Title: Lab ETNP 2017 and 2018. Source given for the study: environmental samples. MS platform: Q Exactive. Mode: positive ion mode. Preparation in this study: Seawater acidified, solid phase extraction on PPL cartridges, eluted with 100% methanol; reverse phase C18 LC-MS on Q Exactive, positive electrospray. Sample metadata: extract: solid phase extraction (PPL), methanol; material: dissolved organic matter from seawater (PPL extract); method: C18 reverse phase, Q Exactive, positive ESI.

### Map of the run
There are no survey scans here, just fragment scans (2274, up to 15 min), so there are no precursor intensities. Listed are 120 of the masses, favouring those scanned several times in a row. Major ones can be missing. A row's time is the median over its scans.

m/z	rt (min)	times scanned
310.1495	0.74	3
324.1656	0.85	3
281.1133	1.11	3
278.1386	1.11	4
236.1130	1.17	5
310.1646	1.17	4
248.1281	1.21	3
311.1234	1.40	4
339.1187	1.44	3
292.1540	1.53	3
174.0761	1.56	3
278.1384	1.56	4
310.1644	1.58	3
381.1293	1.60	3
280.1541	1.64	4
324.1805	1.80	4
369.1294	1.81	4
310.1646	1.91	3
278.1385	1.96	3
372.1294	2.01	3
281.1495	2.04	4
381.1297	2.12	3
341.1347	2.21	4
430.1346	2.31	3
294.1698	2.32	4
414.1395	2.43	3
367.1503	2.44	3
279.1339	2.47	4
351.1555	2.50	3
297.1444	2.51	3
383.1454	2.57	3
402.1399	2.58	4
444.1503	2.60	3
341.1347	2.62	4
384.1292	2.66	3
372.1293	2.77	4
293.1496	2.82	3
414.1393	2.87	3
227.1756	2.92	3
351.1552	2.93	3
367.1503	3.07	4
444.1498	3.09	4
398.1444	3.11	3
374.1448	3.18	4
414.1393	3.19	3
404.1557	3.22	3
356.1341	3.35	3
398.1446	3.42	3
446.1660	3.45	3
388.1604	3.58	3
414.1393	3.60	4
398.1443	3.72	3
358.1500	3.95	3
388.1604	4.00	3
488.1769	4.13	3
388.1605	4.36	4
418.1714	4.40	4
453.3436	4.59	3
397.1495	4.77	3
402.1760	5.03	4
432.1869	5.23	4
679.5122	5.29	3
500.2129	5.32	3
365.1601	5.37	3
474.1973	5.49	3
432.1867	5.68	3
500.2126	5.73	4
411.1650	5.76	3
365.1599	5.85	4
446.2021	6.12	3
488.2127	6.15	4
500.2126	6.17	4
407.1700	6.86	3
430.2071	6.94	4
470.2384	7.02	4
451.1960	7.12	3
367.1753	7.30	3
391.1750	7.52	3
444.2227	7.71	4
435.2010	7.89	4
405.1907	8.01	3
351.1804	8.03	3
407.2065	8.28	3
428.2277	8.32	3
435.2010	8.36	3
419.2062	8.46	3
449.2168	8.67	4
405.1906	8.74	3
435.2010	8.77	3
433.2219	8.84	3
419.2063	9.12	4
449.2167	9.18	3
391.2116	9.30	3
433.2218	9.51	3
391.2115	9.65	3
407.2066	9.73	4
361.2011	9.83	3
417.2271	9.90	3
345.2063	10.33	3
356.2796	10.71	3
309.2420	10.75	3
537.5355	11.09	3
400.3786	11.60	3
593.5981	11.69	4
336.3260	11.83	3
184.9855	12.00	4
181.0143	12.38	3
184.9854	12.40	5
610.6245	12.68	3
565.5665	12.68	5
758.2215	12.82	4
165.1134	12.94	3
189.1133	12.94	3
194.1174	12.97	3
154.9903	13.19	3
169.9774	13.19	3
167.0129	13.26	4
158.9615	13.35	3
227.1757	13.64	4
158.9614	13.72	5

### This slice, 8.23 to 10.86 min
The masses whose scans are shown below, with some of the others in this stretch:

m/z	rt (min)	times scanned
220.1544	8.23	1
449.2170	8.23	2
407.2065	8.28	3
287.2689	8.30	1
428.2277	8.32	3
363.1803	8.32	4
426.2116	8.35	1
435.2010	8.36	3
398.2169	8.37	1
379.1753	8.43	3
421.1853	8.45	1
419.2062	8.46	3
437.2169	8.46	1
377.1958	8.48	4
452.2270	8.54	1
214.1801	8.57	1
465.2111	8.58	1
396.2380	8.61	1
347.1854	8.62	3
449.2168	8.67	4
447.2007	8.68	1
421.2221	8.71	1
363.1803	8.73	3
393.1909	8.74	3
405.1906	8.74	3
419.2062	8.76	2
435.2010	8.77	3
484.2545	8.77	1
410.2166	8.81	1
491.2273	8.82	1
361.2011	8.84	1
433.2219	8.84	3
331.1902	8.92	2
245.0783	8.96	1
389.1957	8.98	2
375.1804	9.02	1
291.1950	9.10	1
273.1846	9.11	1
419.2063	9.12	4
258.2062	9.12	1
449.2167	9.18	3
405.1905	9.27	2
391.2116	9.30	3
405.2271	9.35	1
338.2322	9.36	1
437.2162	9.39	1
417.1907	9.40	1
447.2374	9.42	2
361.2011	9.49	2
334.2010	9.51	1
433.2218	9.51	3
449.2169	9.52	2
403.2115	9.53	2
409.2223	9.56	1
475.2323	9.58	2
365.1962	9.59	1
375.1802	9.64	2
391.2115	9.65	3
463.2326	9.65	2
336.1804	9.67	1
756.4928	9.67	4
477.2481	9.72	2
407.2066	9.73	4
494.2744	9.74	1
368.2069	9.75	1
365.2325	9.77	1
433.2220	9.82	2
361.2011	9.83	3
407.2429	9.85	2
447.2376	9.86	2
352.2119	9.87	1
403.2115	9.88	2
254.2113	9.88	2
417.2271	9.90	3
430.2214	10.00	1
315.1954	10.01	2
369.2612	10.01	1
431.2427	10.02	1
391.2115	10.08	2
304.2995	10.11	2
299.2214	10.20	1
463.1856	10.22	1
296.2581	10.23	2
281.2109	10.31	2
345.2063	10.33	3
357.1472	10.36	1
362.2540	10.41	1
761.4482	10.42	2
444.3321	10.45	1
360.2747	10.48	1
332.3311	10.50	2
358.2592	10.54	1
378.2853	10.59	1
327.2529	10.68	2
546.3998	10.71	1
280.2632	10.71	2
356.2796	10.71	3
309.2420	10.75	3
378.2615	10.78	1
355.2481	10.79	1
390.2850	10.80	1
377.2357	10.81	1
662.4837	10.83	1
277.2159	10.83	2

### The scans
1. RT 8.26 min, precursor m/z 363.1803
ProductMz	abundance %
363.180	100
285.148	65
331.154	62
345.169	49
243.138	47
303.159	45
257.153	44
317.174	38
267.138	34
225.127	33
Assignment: Ion formula C20H27O6+; adduct and structure open.
Assigned peaks: m/z 225.127 C16H17O+; m/z 243.138 C16H19O2+; m/z 257.153 C17H21O2+; m/z 267.138 C18H19O2+; m/z 285.148 C18H21O3+; m/z 303.159 C18H23O4+; m/z 317.174 C19H25O4+; m/z 331.154 C19H23O5+; m/z 345.169 C20H25O5+; m/z 363.180 C20H27O6+ (precursor)

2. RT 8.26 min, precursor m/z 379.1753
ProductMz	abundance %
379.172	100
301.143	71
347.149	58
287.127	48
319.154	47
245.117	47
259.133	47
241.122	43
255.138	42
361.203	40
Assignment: Ion formula C20H27O7+; adduct and structure open.
Assigned peaks: m/z 241.122 C16H17O2+; m/z 245.117 C15H17O3+; m/z 255.138 C17H19O2+; m/z 259.133 C16H19O3+; m/z 287.127 C17H19O4+; m/z 301.143 C18H21O4+; m/z 319.154 C18H23O5+; m/z 347.149 C19H23O6+; m/z 379.172 C20H27O7+ (precursor)

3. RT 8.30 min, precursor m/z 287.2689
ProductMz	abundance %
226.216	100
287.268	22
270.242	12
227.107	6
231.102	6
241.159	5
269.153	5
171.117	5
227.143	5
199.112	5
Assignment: C16H35N2O2+; most likely C16H34N2O2 as [M+H]+. No structure assigned. This scan alone may not settle the call.
Structure candidates for C16H34N2O2 [M+H]+, most likely first: 0.21 N-[2-(2-hydroxyethylamino)ethyl]dodecanamide, CCCCCCCCCCCC(=O)NCCNCCO; 0.79 something else
Assigned peaks: m/z 226.216 C14H28NO+; m/z 270.242 C16H32NO2+; m/z 287.268 C16H35N2O2+ (precursor)

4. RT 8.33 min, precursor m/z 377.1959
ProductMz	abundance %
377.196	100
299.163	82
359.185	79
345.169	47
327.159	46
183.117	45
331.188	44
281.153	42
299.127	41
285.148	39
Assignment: Ion formula C21H29O6+; adduct and structure open.
Assigned peaks: m/z 183.117 C14H15+; m/z 281.153 C19H21O2+; m/z 285.148 C18H21O3+; m/z 299.127 C18H19O4+; m/z 299.163 C19H23O3+; m/z 327.159 C20H23O4+; m/z 345.169 C20H25O5+; m/z 359.185 C21H27O5+; m/z 377.196 C21H29O6+ (precursor)

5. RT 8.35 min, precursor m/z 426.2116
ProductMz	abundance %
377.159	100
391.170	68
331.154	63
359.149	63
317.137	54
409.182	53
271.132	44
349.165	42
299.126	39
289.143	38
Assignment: C21H32NO8+; most likely C21H28O8 as [M+NH4]+. No structure assigned.
Assigned peaks: m/z 289.143 C17H21O4+; m/z 299.126 C18H19O4+; m/z 317.137 C18H21O5+; m/z 331.154 C19H23O5+; m/z 349.165 C19H25O6+; m/z 359.149 C20H23O6+; m/z 377.159 C20H25O7+

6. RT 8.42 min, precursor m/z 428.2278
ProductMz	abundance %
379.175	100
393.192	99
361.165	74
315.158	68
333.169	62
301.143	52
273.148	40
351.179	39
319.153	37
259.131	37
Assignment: C21H34NO8+; most likely C21H30O8 as [M+NH4]+. No structure assigned.
Assigned peaks: m/z 301.143 C18H21O4+; m/z 315.158 C19H23O4+; m/z 319.153 C18H23O5+; m/z 333.169 C19H25O5+; m/z 351.179 C19H27O6+; m/z 361.165 C20H25O6+; m/z 379.175 C20H27O7+; m/z 393.192 C21H29O7+

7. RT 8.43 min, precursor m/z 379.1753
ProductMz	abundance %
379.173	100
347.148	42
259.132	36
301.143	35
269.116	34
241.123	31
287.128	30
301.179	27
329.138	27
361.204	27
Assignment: Ion formula C20H27O7+; adduct and structure open.
Assigned peaks: m/z 241.123 C16H17O2+; m/z 259.132 C16H19O3+; m/z 269.116 C17H17O3+; m/z 287.128 C17H19O4+; m/z 301.143 C18H21O4+; m/z 301.179 C19H25O3+; m/z 329.138 C19H21O5+; m/z 347.148 C19H23O6+; m/z 379.173 C20H27O7+ (precursor)

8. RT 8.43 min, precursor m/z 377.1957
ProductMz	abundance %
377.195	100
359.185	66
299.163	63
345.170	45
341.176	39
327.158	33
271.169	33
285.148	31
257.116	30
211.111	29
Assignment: Ion formula C21H29O6+; adduct and structure open.
Assigned peaks: m/z 211.111 C15H15O+; m/z 257.116 C16H17O3+; m/z 271.169 C18H23O2+; m/z 285.148 C18H21O3+; m/z 299.163 C19H23O3+; m/z 327.158 C20H23O4+; m/z 341.176 C21H25O4+; m/z 345.170 C20H25O5+; m/z 359.185 C21H27O5+; m/z 377.195 C21H29O6+ (precursor)

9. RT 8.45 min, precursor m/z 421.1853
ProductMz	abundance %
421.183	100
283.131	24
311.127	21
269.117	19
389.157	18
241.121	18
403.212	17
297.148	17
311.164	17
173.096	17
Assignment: C22H29O8+; most likely C22H28O8 as [M+H]+. No structure assigned.
Assigned peaks: m/z 173.096 C12H13O+; m/z 241.121 C16H17O2+; m/z 269.117 C17H17O3+; m/z 283.131 C18H19O3+; m/z 297.148 C19H21O3+; m/z 311.127 C19H19O4+; m/z 311.164 C20H23O3+; m/z 389.157 C21H25O7+; m/z 421.183 C22H29O8+ (precursor)

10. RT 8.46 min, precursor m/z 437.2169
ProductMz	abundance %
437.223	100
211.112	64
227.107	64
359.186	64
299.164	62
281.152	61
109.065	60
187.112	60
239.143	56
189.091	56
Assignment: Best ion formula, uncertain: C23H33O8+.
Assigned peaks: m/z 109.065 C7H9O+; m/z 187.112 C13H15O+; m/z 189.091 C12H13O2+; m/z 211.112 C15H15O+; m/z 227.107 C15H15O2+; m/z 239.143 C17H19O+; m/z 299.164 C19H23O3+; m/z 359.186 C21H27O5+

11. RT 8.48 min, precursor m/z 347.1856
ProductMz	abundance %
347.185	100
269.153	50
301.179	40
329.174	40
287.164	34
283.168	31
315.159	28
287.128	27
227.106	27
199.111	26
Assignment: Ion formula C20H27O5+; adduct and structure open.
Assigned peaks: m/z 199.111 C14H15O+; m/z 227.106 C15H15O2+; m/z 269.153 C18H21O2+; m/z 283.168 C19H23O2+; m/z 287.128 C17H19O4+; m/z 287.164 C18H23O3+; m/z 301.179 C19H25O3+; m/z 315.159 C19H23O4+; m/z 329.174 C20H25O4+; m/z 347.185 C20H27O5+ (precursor)

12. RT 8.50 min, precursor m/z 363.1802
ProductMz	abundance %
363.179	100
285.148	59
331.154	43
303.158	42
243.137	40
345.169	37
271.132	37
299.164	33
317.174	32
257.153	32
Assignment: Ion formula C20H27O6+; adduct and structure open.
Assigned peaks: m/z 243.137 C16H19O2+; m/z 257.153 C17H21O2+; m/z 271.132 C17H19O3+; m/z 285.148 C18H21O3+; m/z 299.164 C19H23O3+; m/z 303.158 C18H23O4+; m/z 317.174 C19H25O4+; m/z 331.154 C19H23O5+; m/z 345.169 C20H25O5+; m/z 363.179 C20H27O6+ (precursor)

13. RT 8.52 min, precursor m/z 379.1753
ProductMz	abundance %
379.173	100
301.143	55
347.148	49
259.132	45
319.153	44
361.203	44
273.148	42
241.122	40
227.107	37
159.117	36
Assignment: C20H27O7+; most likely C20H26O7 as [M+H]+. No structure assigned.
Assigned peaks: m/z 159.117 C12H15+; m/z 227.107 C15H15O2+; m/z 241.122 C16H17O2+; m/z 259.132 C16H19O3+; m/z 273.148 C17H21O3+; m/z 301.143 C18H21O4+; m/z 319.153 C18H23O5+; m/z 347.148 C19H23O6+; m/z 379.173 C20H27O7+ (precursor)

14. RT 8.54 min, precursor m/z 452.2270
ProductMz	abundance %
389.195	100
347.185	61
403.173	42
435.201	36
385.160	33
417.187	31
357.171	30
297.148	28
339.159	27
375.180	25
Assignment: C23H34NO8+; most likely C23H30O8 as [M+NH4]+. No structure assigned.
Assigned peaks: m/z 339.159 C21H23O4+; m/z 347.185 C20H27O5+; m/z 357.171 C21H25O5+; m/z 375.180 C21H27O6+; m/z 389.195 C22H29O6+; m/z 403.173 C22H27O7+; m/z 435.201 C23H31O8+

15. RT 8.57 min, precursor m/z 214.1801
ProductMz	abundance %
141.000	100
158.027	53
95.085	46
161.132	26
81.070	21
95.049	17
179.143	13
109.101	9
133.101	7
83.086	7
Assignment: Ion formula C12H24NO2+; adduct and structure open. Some main peaks are unassigned, so the spectrum may be mixed.

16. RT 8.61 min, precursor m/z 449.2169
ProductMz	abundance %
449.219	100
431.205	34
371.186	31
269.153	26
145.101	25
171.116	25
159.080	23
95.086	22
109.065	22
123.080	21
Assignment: C24H33O8+; most likely C24H32O8 as [M+H]+. No structure assigned.
Structure candidates for C24H32O8 [M+H]+, most likely first: 0.05 CC(=O)OC1CC(C)C2CC3OC(=O)CC4C(C)C(=O)C(OC(C)=O)C(C2(C)C1=O)C34C; 0.04 CCOC12CC3C(CCC4C(C(=O)OC)(C(=O)OC)CCCC34C=O)C(C)C1=CC(=O)O2; 0.04 COC1=CC(C)C2CC3OC(=O)CC4(O)C(C)=C(OC)C(OC(C)=O)C(C2(C)C1=O)C34C (in silico); 0.87 something else
Assigned peaks: m/z 95.086 C7H11+; m/z 109.065 C7H9O+; m/z 123.080 C8H11O+; m/z 145.101 C11H13+; m/z 159.080 C11H11O+; m/z 171.116 C13H15+; m/z 269.153 C18H21O2+; m/z 371.186 C22H27O5+; m/z 431.205 C24H31O7+; m/z 449.219 C24H33O8+ (precursor)

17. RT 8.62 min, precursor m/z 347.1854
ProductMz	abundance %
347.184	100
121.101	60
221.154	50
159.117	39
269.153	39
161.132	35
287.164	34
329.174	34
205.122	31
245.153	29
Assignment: Ion formula C20H27O5+; adduct and structure open.
Assigned peaks: m/z 121.101 C9H13+; m/z 159.117 C12H15+; m/z 161.132 C12H17+; m/z 205.122 C13H17O2+; m/z 221.154 C14H21O2+; m/z 245.153 C16H21O2+; m/z 269.153 C18H21O2+; m/z 287.164 C18H23O3+; m/z 329.174 C20H25O4+; m/z 347.184 C20H27O5+ (precursor)

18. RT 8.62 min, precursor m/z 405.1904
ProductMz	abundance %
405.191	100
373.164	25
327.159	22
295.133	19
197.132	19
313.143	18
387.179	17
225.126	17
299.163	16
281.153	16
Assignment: Ion formula C22H29O7+; adduct and structure open.
Assigned peaks: m/z 197.132 C15H17+; m/z 225.126 C16H17O+; m/z 281.153 C19H21O2+; m/z 295.133 C19H19O3+; m/z 299.163 C19H23O3+; m/z 313.143 C19H21O4+; m/z 327.159 C20H23O4+; m/z 373.164 C21H25O6+; m/z 387.179 C22H27O6+; m/z 405.191 C22H29O7+ (precursor)

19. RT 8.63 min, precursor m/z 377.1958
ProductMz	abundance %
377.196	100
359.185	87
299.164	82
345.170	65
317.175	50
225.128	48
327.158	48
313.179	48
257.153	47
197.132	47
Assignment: C21H29O6+; most likely C21H28O6 as [M+H]+. No structure assigned.
Assigned peaks: m/z 197.132 C15H17+; m/z 225.128 C16H17O+; m/z 257.153 C17H21O2+; m/z 299.164 C19H23O3+; m/z 313.179 C20H25O3+; m/z 317.175 C19H25O4+; m/z 327.158 C20H23O4+; m/z 345.170 C20H25O5+; m/z 359.185 C21H27O5+; m/z 377.196 C21H29O6+ (precursor)

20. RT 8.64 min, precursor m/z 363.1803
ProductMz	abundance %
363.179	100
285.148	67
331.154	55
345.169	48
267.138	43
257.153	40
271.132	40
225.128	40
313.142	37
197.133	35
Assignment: Ion formula C20H27O6+; adduct and structure open.
Assigned peaks: m/z 197.133 C15H17+; m/z 225.128 C16H17O+; m/z 257.153 C17H21O2+; m/z 267.138 C18H19O2+; m/z 271.132 C17H19O3+; m/z 285.148 C18H21O3+; m/z 313.142 C19H21O4+; m/z 331.154 C19H23O5+; m/z 345.169 C20H25O5+; m/z 363.179 C20H27O6+ (precursor)

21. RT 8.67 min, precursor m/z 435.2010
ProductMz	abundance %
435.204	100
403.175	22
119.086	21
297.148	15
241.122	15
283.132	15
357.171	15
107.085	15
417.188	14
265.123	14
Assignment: Ion formula C23H31O8+; adduct and structure open.
Assigned peaks: m/z 107.085 C8H11+; m/z 119.086 C9H11+; m/z 241.122 C16H17O2+; m/z 283.132 C18H19O3+; m/z 297.148 C19H21O3+; m/z 357.171 C21H25O5+; m/z 403.175 C22H27O7+; m/z 417.188 C23H29O7+; m/z 435.204 C23H31O8+ (precursor)

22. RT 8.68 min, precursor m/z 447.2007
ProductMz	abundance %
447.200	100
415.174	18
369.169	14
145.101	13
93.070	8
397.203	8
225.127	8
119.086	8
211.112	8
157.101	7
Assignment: Best ion formula, uncertain: C24H31O8+.
Assigned peaks: m/z 93.070 C7H9+; m/z 119.086 C9H11+; m/z 145.101 C11H13+; m/z 157.101 C12H13+; m/z 211.112 C15H15O+; m/z 225.127 C16H17O+; m/z 369.169 C22H25O5+; m/z 415.174 C23H27O7+; m/z 447.200 C24H31O8+ (precursor)

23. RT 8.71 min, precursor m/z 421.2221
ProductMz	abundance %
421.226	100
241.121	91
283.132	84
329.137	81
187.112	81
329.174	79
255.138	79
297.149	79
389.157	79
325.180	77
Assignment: Best ion formula, uncertain: C23H33O7+.
Assigned peaks: m/z 187.112 C13H15O+; m/z 241.121 C16H17O2+; m/z 255.138 C17H19O2+; m/z 325.180 C21H25O3+; m/z 329.174 C20H25O4+; m/z 421.226 C23H33O7+ (precursor)

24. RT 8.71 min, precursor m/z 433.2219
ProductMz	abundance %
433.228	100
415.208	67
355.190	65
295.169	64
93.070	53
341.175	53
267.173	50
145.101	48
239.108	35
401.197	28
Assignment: Ion formula C24H33O7+; adduct and structure open.
Structure candidates for C24H32O7 [M+H]+, most likely first: 0.19 Chrolactomycin, C=C1C(=O)C2(OC)C(=O)OC34CC(C)C(C(=O)O)=CC3CCCC(C)CC(C)C1OC24; 0.08 Eplerenone hydroxy acid, COC(=O)C1CC2=CC(=O)CCC2(C)C23OC2CC2(C)C(CCC2(O)CCC(=O)O)C13; 0.73 something else
Assigned peaks: m/z 93.070 C7H9+; m/z 145.101 C11H13+; m/z 239.108 C16H15O2+; m/z 267.173 C19H23O+; m/z 295.169 C20H23O2+; m/z 341.175 C21H25O4+; m/z 355.190 C22H27O4+; m/z 401.197 C23H29O6+

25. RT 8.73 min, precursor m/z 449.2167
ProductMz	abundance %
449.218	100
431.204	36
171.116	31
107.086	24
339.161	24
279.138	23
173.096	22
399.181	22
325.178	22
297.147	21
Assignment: C24H33O8+; most likely C24H32O8 as [M+H]+. No structure assigned.
Assigned peaks: m/z 107.086 C8H11+; m/z 171.116 C13H15+; m/z 173.096 C12H13O+; m/z 297.147 C19H21O3+; m/z 325.178 C21H25O3+; m/z 399.181 C23H27O6+; m/z 431.204 C24H31O7+; m/z 449.218 C24H33O8+ (precursor)

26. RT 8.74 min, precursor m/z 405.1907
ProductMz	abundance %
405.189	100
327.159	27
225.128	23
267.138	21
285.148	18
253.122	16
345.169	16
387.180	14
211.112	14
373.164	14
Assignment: Ion formula C22H29O7+; adduct and structure open.
Assigned peaks: m/z 211.112 C15H15O+; m/z 225.128 C16H17O+; m/z 253.122 C17H17O2+; m/z 267.138 C18H19O2+; m/z 285.148 C18H21O3+; m/z 327.159 C20H23O4+; m/z 345.169 C20H25O5+; m/z 373.164 C21H25O6+; m/z 387.180 C22H27O6+; m/z 405.189 C22H29O7+ (precursor)

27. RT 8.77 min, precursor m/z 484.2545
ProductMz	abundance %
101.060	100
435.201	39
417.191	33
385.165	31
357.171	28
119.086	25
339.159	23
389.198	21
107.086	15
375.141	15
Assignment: Best ion formula, uncertain: C24H38NO9+. This scan alone may not settle the call.
Assigned peaks: m/z 101.060 C5H9O2+; m/z 107.086 C8H11+; m/z 119.086 C9H11+; m/z 339.159 C21H23O4+; m/z 357.171 C21H25O5+; m/z 385.165 C22H25O6+; m/z 417.191 C23H29O7+; m/z 435.201 C23H31O8+

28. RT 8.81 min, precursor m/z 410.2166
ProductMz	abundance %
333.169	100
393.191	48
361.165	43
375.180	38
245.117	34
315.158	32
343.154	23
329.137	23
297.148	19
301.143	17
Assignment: C21H32NO7+; most likely C21H28O7 as [M+NH4]+. No structure assigned.
Assigned peaks: m/z 245.117 C15H17O3+; m/z 297.148 C19H21O3+; m/z 301.143 C18H21O4+; m/z 315.158 C19H23O4+; m/z 329.137 C19H21O5+; m/z 333.169 C19H25O5+; m/z 343.154 C20H23O5+; m/z 361.165 C20H25O6+; m/z 375.180 C21H27O6+; m/z 393.191 C21H29O7+

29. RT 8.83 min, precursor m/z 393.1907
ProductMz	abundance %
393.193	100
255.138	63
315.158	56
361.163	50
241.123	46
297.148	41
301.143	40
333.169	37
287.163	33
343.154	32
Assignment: Ion formula C21H29O7+; adduct and structure open.
Assigned peaks: m/z 241.123 C16H17O2+; m/z 255.138 C17H19O2+; m/z 287.163 C18H23O3+; m/z 297.148 C19H21O3+; m/z 301.143 C18H21O4+; m/z 315.158 C19H23O4+; m/z 333.169 C19H25O5+; m/z 343.154 C20H23O5+; m/z 361.163 C20H25O6+; m/z 393.193 C21H29O7+ (precursor)

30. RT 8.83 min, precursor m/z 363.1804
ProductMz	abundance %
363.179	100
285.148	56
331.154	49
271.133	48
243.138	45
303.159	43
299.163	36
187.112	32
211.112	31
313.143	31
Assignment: C20H27O6+; most likely C20H26O6 as [M+H]+. No structure assigned.
Assigned peaks: m/z 187.112 C13H15O+; m/z 211.112 C15H15O+; m/z 243.138 C16H19O2+; m/z 271.133 C17H19O3+; m/z 285.148 C18H21O3+; m/z 299.163 C19H23O3+; m/z 303.159 C18H23O4+; m/z 313.143 C19H21O4+; m/z 331.154 C19H23O5+; m/z 363.179 C20H27O6+ (precursor)

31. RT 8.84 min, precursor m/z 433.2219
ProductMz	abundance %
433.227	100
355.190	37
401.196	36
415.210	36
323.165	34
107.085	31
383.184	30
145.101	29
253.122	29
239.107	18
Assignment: C24H33O7+; most likely C24H32O7 as [M+H]+. No structure assigned.
Structure candidates for C24H32O7 [M+H]+, most likely first: 0.08 Eplerenone hydroxy acid, COC(=O)C1CC2=CC(=O)CCC2(C)C23OC2CC2(C)C(CCC2(O)CCC(=O)O)C13; 0.05 Chrolactomycin, C=C1C(=O)C2(OC)C(=O)OC34CC(C)C(C(=O)O)=CC3CCCC(C)CC(C)C1OC24; 0.87 something else
Assigned peaks: m/z 107.085 C8H11+; m/z 145.101 C11H13+; m/z 239.107 C16H15O2+; m/z 253.122 C17H17O2+; m/z 323.165 C21H23O3+; m/z 355.190 C22H27O4+; m/z 383.184 C23H27O5+; m/z 401.196 C23H29O6+; m/z 415.210 C24H31O6+; m/z 433.227 C24H33O7+ (precursor)

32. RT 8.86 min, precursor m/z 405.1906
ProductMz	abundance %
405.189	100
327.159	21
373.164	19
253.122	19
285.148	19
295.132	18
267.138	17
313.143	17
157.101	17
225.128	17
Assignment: Ion formula C22H29O7+; adduct and structure open.
Assigned peaks: m/z 157.101 C12H13+; m/z 225.128 C16H17O+; m/z 253.122 C17H17O2+; m/z 267.138 C18H19O2+; m/z 285.148 C18H21O3+; m/z 295.132 C19H19O3+; m/z 313.143 C19H21O4+; m/z 327.159 C20H23O4+; m/z 373.164 C21H25O6+; m/z 405.189 C22H29O7+ (precursor)

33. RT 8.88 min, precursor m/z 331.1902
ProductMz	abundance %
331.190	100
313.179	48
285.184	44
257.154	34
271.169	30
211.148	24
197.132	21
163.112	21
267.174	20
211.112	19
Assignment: Ion formula C20H27O4+; adduct and structure open.
Assigned peaks: m/z 163.112 C11H15O+; m/z 197.132 C15H17+; m/z 211.112 C15H15O+; m/z 211.148 C16H19+; m/z 257.154 C17H21O2+; m/z 267.174 C19H23O+; m/z 271.169 C18H23O2+; m/z 285.184 C19H25O2+; m/z 313.179 C20H25O3+; m/z 331.190 C20H27O4+ (precursor)

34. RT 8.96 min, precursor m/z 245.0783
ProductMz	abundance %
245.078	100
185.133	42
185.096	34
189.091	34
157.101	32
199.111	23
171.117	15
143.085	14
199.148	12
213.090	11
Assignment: Best ion formula, uncertain: C12H14NaO4+.

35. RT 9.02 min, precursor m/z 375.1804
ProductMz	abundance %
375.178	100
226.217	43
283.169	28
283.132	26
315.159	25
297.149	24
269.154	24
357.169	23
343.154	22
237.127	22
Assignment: Ion formula C21H27O6+; adduct and structure open.
Assigned peaks: m/z 237.127 C17H17O+; m/z 269.154 C18H21O2+; m/z 283.132 C18H19O3+; m/z 283.169 C19H23O2+; m/z 297.149 C19H21O3+; m/z 315.159 C19H23O4+; m/z 343.154 C20H23O5+; m/z 357.169 C21H25O5+; m/z 375.178 C21H27O6+ (precursor)

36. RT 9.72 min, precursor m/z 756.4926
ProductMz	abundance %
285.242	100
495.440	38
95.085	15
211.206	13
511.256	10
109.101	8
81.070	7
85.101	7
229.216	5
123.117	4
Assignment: sulfoquinovosyldiacylglycerol; SQDG 14:0_14:0; C37H70O12S; [M+NH4]+. Branching and the place of the chain on the backbone are not determined.
Assigned peaks: m/z 81.070 C6H9+; m/z 85.101 C6H13+; m/z 95.085 C7H11+; m/z 109.101 C8H13+; m/z 123.117 C9H15+; m/z 211.206 C14H27O+; m/z 229.216 C14H29O2+; m/z 285.242 C17H33O3+; m/z 495.440 C31H59O4+; m/z 511.256 C23H43O10S+

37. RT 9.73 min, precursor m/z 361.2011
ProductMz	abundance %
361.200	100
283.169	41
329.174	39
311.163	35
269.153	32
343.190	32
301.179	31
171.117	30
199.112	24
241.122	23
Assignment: Ion formula C21H29O5+; adduct and structure open.
Assigned peaks: m/z 171.117 C13H15+; m/z 199.112 C14H15O+; m/z 241.122 C16H17O2+; m/z 269.153 C18H21O2+; m/z 283.169 C19H23O2+; m/z 301.179 C19H25O3+; m/z 311.163 C20H23O3+; m/z 329.174 C20H25O4+; m/z 343.190 C21H27O4+; m/z 361.200 C21H29O5+ (precursor)

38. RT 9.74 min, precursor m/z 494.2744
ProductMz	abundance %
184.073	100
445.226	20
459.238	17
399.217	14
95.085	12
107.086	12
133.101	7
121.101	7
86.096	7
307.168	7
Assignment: Precursor loses H2O + NH3 to 459.238. Fragments with one fitting formula: 133.101 C10H13+, 121.101 C9H13+, 107.086 C8H11+, 95.085 C7H11+, 86.096 C5H12N+.

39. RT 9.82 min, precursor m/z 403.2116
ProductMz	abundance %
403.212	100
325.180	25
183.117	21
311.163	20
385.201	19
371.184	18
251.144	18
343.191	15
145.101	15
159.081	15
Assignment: Ion formula C23H31O6+; adduct and structure open.
Assigned peaks: m/z 145.101 C11H13+; m/z 159.081 C11H11O+; m/z 183.117 C14H15+; m/z 251.144 C18H19O+; m/z 311.163 C20H23O3+; m/z 325.180 C21H25O3+; m/z 343.191 C21H27O4+; m/z 371.184 C22H27O5+; m/z 385.201 C23H29O5+; m/z 403.212 C23H31O6+ (precursor)

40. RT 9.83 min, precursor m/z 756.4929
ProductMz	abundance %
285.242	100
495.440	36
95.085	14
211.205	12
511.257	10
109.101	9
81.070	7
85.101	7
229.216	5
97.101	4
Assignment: Level 3: SQDG 14:0_14:0 | C37H70O12S | [M+NH4]+.
Assigned peaks: m/z 81.070 C6H9+; m/z 85.101 C6H13+; m/z 95.085 C7H11+; m/z 97.101 C7H13+; m/z 109.101 C8H13+; m/z 211.205 C14H27O+; m/z 229.216 C14H29O2+; m/z 285.242 C17H33O3+; m/z 495.440 C31H59O4+; m/z 511.257 C23H43O10S+

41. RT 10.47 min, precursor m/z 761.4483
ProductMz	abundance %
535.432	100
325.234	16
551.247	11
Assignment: Likely the lipid SQDG 28:0 (C37H70O12S, [M+Na]+).
Assigned peaks: m/z 325.234 C17H34NaO4+; m/z 551.247 C23H44NaO11S+

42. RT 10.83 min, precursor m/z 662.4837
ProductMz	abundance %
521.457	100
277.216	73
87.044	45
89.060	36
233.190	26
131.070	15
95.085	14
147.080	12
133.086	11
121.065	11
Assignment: Best ion formula, uncertain: C36H64N5O6+. Another ion of the same compound would help confirm this.
Assigned peaks: m/z 87.044 C4H7O2+; m/z 95.085 C7H11+; m/z 121.065 C8H9O+; m/z 131.070 C6H11O3+; m/z 147.080 C10H11O+; m/z 233.190 C16H25O+; m/z 277.216 C18H29O2+

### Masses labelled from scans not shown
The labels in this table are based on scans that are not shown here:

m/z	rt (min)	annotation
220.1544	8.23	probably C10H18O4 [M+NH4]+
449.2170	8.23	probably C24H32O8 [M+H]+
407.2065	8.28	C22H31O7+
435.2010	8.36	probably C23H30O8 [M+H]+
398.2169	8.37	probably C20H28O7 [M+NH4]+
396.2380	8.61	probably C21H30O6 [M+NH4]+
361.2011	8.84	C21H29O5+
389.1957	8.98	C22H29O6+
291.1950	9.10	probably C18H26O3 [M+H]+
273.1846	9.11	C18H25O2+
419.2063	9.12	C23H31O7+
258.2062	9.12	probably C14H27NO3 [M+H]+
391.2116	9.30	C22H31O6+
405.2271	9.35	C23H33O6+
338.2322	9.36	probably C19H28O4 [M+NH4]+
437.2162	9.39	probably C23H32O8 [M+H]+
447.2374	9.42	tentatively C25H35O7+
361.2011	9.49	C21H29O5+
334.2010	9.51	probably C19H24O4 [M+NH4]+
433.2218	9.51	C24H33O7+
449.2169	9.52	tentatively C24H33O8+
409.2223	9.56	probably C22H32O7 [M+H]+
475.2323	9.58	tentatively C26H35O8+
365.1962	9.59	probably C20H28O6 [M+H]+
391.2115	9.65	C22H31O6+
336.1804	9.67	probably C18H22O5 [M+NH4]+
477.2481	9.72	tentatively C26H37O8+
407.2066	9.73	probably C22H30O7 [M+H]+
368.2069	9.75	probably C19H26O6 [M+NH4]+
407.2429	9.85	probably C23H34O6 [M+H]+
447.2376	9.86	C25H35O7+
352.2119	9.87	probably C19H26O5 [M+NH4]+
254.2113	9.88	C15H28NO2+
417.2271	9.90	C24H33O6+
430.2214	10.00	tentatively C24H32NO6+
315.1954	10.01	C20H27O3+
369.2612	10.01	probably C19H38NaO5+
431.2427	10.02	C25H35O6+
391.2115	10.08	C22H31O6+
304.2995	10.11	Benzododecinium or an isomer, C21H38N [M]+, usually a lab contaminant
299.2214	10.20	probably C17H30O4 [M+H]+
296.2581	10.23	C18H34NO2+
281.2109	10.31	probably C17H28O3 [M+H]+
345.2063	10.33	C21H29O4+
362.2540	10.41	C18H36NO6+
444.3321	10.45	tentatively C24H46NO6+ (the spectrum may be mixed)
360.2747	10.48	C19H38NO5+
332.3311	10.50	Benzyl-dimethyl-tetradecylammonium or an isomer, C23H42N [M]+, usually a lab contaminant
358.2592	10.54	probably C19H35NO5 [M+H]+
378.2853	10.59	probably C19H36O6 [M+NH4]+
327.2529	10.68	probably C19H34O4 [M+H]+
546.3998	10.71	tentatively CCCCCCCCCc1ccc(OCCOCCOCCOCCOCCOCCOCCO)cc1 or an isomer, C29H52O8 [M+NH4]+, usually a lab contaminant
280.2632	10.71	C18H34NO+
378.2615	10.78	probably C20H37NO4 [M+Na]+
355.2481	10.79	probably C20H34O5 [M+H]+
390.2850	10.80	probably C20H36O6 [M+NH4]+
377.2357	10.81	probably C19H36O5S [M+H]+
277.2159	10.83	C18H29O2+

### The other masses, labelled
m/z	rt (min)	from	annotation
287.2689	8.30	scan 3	probably C16H34N2O2 [M+H]+
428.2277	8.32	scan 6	probably C21H30O8 [M+NH4]+
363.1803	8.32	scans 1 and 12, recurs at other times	C20H27O6+ (perhaps background, or a peak's tail)
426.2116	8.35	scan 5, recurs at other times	probably C21H28O8 [M+NH4]+ (perhaps background, or a peak's tail)
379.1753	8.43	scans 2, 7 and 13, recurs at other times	probably C20H26O7 [M+H]+ (perhaps background, or a peak's tail)
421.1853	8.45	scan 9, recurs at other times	probably C22H28O8 [M+H]+ (perhaps background, or a peak's tail)
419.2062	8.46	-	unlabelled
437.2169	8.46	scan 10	tentatively C23H33O8+
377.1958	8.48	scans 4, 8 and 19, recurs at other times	probably C21H28O6 [M+H]+ (perhaps background, or a peak's tail)
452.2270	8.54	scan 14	probably C23H30O8 [M+NH4]+
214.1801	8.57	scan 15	probably C12H24NO2+ (the spectrum may be mixed)
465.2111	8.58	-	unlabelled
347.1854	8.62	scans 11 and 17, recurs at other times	C20H27O5+ (perhaps background, or a peak's tail)
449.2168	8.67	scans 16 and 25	probably C24H32O8 [M+H]+
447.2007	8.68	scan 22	tentatively C24H31O8+
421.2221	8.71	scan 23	tentatively C23H33O7+
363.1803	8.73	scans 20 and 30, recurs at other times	probably C20H26O6 [M+H]+ (perhaps background, or a peak's tail)
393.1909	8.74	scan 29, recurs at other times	C21H29O7+ (perhaps background, or a peak's tail)
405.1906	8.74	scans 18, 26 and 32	C22H29O7+
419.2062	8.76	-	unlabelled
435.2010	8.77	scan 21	C23H31O8+
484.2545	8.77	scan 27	tentatively C24H38NO9+
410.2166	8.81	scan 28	probably C21H28O7 [M+NH4]+
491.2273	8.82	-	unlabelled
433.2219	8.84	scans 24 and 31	probably C24H32O7 [M+H]+
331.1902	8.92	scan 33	C20H27O4+
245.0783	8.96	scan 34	tentatively C12H14NaO4+
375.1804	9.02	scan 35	C21H27O6+
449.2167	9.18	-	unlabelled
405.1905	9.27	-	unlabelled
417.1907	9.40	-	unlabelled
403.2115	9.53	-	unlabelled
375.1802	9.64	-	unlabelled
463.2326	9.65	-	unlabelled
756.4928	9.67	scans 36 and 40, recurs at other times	SQDG 14:0_14:0, C37H70O12S [M+NH4]+ (perhaps background, or a peak's tail)
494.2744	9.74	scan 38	unlabelled
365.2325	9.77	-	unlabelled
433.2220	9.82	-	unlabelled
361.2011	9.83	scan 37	C21H29O5+
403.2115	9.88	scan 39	C23H31O6+
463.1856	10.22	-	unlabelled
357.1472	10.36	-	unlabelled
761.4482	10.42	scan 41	likely SQDG 28:0, C37H70O12S [M+Na]+
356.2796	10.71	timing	probably [M+H]+ of the molecule that gives 378.2615 (C20H37NO4)
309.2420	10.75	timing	probably [M+H-H2O]+ of the molecule that gives 327.2529 (C19H34O4)
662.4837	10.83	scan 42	tentatively C36H64N5O6+

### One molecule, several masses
- At 10.68 min, 2 masses probably come from one molecule, C19H34O4: 327.2529 [M+H]+ and 309.2420 [M+H-H2O]+.
- At 10.78 min, 2 masses probably come from one molecule, C20H37NO4: 378.2615 [M+Na]+ and 356.2796 [M+H]+.